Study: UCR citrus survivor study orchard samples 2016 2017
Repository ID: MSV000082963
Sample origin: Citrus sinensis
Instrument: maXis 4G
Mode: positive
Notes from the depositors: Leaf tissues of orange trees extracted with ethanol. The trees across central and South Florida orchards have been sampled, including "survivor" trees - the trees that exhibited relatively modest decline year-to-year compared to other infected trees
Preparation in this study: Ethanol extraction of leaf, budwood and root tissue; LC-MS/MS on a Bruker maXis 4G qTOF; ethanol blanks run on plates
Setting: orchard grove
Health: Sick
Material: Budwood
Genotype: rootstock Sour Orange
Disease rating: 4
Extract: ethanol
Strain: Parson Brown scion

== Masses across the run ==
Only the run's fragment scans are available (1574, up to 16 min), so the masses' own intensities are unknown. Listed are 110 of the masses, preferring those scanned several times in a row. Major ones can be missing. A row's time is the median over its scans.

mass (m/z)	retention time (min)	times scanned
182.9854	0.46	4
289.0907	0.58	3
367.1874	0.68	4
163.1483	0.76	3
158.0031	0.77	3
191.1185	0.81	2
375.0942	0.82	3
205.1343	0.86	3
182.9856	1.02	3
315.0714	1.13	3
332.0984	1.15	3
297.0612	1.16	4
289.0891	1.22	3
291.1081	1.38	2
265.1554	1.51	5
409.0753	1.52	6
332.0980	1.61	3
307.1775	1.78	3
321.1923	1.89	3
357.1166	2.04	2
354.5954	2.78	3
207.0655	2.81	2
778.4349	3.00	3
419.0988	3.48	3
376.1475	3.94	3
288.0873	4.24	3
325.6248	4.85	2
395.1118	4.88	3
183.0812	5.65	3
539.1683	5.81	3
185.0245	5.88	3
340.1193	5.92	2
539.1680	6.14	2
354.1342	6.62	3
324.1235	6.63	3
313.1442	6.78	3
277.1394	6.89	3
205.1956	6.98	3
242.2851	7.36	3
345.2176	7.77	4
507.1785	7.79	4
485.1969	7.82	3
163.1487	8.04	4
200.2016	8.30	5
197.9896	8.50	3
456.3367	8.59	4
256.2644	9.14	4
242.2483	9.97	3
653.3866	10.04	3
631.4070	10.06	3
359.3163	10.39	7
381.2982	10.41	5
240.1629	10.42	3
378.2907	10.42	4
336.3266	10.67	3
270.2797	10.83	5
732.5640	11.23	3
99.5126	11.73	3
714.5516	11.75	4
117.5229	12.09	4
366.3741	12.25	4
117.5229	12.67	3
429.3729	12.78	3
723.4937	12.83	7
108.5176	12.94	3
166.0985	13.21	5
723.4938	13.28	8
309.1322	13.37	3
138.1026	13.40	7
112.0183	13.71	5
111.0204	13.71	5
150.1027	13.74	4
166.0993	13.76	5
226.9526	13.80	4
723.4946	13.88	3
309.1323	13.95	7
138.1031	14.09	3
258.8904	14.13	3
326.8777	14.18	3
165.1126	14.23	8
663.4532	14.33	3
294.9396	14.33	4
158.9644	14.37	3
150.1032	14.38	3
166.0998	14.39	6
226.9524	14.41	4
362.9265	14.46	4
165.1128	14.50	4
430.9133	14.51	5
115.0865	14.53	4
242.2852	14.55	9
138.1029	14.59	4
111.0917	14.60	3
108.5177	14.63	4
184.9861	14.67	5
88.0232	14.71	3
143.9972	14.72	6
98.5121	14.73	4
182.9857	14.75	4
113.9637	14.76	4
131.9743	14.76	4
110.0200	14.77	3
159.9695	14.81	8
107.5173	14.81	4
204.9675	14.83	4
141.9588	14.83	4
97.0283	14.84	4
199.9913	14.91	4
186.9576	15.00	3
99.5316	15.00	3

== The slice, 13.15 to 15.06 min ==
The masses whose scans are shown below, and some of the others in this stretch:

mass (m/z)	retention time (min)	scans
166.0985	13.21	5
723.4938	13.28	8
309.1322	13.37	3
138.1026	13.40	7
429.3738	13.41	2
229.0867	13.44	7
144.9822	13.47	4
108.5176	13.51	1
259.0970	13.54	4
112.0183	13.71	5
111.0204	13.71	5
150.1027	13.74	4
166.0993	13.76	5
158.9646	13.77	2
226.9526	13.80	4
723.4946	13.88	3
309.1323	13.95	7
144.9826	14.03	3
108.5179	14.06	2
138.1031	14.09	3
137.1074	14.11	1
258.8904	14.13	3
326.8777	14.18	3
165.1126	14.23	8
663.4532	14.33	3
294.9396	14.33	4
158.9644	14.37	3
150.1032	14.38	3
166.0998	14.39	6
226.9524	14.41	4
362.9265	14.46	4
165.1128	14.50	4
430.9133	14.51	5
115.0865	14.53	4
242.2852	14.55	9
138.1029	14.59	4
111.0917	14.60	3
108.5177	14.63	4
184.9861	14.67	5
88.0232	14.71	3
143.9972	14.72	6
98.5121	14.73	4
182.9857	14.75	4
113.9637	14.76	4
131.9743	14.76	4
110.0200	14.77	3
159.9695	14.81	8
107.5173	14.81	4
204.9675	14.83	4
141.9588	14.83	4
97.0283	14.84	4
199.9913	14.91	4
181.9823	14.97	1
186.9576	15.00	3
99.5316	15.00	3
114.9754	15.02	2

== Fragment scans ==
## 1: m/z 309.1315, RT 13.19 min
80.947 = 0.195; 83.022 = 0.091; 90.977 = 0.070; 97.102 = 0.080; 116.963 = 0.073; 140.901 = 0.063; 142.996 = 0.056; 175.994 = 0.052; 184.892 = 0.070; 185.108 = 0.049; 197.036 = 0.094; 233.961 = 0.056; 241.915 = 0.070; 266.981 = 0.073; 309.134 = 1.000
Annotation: Small ions: 142.996 C5H3O5+, 97.102 C7H13+.

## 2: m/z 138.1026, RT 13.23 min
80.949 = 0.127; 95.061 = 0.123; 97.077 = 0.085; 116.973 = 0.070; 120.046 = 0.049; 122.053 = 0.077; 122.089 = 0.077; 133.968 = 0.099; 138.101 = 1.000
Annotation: Ion formula probably C7H12N3+.

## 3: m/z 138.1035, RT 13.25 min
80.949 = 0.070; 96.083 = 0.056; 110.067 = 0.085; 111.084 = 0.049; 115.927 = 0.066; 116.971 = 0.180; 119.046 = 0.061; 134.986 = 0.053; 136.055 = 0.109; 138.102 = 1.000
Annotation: Ion formula probably C7H12N3+. A better scan would help confirm this.

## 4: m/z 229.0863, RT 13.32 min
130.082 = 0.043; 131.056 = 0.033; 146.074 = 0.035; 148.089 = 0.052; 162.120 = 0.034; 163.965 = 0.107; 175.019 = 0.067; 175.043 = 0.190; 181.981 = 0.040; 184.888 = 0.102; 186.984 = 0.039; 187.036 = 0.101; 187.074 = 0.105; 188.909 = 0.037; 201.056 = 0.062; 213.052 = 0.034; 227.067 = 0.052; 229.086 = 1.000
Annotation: Ion formula probably C14H13O3+.

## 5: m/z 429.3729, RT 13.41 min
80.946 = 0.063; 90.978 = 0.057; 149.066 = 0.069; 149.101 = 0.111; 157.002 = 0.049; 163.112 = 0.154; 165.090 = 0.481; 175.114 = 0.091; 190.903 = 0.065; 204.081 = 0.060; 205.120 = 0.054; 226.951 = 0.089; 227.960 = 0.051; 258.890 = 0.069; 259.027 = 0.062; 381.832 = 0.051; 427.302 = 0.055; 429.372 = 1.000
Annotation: The ion is C29H49O2+.

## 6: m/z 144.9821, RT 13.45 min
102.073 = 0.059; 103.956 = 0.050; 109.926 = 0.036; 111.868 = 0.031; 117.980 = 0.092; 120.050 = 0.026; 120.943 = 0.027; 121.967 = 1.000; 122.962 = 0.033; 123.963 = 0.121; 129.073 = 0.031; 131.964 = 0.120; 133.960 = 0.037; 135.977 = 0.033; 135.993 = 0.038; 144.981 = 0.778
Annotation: Reads as inorganic or metal-containing ion. (p = 0.80)

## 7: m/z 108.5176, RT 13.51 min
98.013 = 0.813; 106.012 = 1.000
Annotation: Reads as inorganic or metal-containing ion. A better scan would help confirm this. (p = 0.74)

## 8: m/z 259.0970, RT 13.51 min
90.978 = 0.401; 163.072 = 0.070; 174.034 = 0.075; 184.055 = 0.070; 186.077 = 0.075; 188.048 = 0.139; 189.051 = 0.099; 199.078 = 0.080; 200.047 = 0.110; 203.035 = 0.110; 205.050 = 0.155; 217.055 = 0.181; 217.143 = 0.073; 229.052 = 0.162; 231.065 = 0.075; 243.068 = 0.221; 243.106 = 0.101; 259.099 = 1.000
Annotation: Neutral losses: C2H4 to 231.065, C4H8 to 203.035.

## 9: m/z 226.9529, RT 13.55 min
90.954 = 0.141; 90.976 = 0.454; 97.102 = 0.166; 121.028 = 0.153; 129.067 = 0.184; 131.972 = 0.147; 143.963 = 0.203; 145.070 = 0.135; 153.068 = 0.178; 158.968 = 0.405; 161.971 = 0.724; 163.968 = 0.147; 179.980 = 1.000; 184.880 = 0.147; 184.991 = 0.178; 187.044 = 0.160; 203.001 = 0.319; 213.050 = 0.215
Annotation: Reads as salt cluster ion. A better scan would help confirm this. (p = 0.77)

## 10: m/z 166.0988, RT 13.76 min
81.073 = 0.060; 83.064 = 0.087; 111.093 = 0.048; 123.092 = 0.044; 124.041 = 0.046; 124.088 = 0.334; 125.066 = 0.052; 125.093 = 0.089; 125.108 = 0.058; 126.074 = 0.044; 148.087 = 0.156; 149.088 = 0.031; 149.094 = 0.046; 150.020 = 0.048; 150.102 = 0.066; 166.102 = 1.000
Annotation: Neutral losses: H2O to 148.087, C2H2O to 124.088, HNCO to 123.092. Small ions: 123.092 C7H11N2+. Tentative formulas, best first: C8H12N3O+ 0.21.

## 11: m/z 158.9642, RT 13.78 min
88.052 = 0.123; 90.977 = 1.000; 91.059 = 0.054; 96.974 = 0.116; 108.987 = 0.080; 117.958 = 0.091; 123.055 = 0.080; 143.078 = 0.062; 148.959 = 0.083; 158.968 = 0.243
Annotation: Reads as salt cluster ion. A better scan would help confirm this. (p = 0.95)

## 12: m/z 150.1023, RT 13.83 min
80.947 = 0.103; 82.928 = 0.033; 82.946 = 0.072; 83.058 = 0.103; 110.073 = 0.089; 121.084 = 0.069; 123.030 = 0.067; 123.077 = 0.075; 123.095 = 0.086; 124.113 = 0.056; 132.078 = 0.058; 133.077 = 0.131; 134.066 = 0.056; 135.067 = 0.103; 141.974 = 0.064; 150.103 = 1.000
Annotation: Ion formula probably C8H12N3+.

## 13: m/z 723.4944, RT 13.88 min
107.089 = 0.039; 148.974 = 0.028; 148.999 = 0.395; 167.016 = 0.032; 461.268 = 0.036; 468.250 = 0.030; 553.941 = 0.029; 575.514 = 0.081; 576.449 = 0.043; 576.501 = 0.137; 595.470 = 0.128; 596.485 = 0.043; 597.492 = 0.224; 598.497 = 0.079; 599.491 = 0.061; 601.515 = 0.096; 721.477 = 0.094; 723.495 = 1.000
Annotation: Tentatively 1-palmitoyl-2-linoleoyl-glycero-3-phosphoethanol, CCCCCC=CCC=CCCCCCCCC(=O)OC(COC(=O)CCCCCCCCCCCCCCC)COP(=O)(O)OCC or a related isomer (C39H73O8P, [M+Na]+). (p = 0.58).
Annotated peaks:
  461.268 = C23H42O7P+
  601.515 = C37H70NaO4+
  723.495 = C39H73NaO8P+ (precursor)
Chance of each structure for C39H73O8P [M+Na]+:
  1-palmitoyl-2-linoleoyl-glycero-3-phosphoethanol, CCCCCC=CCC=CCCCCCCCC(=O)OC(COC(=O)CCCCCCCCCCCCCCC)COP(=O)(O)OCC: 39%
  something else: 61%

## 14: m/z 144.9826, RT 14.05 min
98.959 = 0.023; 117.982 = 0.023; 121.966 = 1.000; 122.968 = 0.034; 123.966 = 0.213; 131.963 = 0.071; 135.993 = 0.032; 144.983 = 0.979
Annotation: Reads as inorganic or metal-containing ion. (p = 0.80)

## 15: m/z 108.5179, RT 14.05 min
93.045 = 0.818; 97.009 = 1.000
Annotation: Reads as inorganic or metal-containing ion. A better scan would help confirm this. (p = 0.64)

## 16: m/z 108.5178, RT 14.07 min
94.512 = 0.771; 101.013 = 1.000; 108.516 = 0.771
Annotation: Reads as inorganic or metal-containing ion. A better scan would help confirm this. (p = 0.56)

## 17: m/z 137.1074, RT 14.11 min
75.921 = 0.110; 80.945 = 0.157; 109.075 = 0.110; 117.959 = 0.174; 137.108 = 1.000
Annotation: Ion formula probably C8H13N2+.

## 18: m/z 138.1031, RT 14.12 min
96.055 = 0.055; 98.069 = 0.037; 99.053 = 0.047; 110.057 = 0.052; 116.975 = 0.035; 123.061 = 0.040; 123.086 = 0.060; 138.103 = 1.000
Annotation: Ion formula probably C7H12N3+.

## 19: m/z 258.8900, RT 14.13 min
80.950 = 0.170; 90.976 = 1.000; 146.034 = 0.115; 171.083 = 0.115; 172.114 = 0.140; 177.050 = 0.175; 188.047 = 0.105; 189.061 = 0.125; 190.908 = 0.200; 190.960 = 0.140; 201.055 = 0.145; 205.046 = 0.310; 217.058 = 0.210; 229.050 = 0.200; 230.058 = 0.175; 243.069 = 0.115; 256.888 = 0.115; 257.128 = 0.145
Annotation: Likely salt cluster ion: CH5O4Cl2Na3K+. A better scan would help confirm this. (p = 0.94)

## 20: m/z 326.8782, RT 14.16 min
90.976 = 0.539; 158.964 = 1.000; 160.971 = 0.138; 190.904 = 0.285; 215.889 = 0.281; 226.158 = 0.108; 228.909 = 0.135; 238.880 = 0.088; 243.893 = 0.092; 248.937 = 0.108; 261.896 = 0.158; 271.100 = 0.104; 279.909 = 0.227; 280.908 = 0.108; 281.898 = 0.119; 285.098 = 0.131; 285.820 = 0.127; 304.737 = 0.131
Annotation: Likely salt cluster ion: C2H4O4Cl2F3Na3K+. A better scan would help confirm this. (p = 0.93)

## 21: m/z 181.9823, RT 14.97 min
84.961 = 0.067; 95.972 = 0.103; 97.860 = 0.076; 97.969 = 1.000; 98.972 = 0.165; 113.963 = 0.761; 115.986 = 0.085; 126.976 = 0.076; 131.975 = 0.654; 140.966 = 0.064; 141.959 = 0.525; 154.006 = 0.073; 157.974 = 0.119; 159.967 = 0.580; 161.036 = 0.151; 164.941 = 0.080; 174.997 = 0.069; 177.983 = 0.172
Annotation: Reads as inorganic or metal-containing ion. (p = 0.80)

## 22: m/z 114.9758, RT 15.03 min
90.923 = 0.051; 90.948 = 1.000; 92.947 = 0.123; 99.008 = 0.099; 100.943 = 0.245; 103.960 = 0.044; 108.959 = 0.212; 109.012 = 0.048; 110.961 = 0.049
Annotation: Reads as inorganic or metal-containing ion. (p = 0.80)

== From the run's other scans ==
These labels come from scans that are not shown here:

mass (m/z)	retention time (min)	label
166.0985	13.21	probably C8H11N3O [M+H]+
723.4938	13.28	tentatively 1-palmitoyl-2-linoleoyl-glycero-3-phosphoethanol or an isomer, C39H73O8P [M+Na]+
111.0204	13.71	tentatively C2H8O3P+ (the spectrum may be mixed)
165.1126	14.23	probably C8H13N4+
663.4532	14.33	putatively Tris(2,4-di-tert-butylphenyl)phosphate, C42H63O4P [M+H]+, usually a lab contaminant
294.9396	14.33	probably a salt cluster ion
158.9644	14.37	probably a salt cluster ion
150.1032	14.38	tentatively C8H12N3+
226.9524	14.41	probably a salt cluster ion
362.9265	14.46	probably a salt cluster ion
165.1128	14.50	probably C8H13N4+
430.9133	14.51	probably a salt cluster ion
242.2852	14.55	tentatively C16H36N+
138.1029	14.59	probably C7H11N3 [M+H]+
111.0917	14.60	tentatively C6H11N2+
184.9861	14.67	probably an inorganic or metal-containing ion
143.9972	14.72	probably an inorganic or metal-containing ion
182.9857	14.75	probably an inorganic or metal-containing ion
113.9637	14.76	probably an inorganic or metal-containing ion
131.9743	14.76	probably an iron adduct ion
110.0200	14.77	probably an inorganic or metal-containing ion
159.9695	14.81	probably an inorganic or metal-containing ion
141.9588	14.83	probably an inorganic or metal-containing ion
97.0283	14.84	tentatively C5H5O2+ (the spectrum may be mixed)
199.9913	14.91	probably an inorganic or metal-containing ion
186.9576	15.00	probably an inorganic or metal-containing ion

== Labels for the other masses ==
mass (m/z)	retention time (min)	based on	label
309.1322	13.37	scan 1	no label
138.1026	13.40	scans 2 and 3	tentatively C7H12N3+
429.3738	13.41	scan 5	probably C29H49O2+
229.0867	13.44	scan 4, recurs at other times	tentatively C14H13O3+ (perhaps background, or a peak's tail)
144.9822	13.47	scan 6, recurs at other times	probably an inorganic or metal-containing ion (perhaps background, or a peak's tail)
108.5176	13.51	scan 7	probably an inorganic or metal-containing ion
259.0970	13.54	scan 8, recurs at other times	no label (perhaps background, or a peak's tail)
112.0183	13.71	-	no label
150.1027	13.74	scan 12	tentatively C8H12N3+
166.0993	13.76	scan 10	no label
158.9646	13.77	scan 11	probably a salt cluster ion
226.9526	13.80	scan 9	probably a salt cluster ion
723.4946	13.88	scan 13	tentatively 1-palmitoyl-2-linoleoyl-glycero-3-phosphoethanol or an isomer, C39H73O8P [M+Na]+
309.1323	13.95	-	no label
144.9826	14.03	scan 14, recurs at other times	probably an inorganic or metal-containing ion (perhaps background, or a peak's tail)
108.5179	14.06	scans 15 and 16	probably an inorganic or metal-containing ion
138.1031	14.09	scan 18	tentatively C7H12N3+
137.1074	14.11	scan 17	tentatively C8H13N2+
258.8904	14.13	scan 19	probably a salt cluster ion
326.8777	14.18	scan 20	probably a salt cluster ion
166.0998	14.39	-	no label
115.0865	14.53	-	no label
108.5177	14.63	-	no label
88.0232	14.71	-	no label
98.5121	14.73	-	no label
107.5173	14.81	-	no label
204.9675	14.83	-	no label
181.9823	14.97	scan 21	probably an inorganic or metal-containing ion
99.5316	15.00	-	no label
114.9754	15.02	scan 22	probably an inorganic or metal-containing ion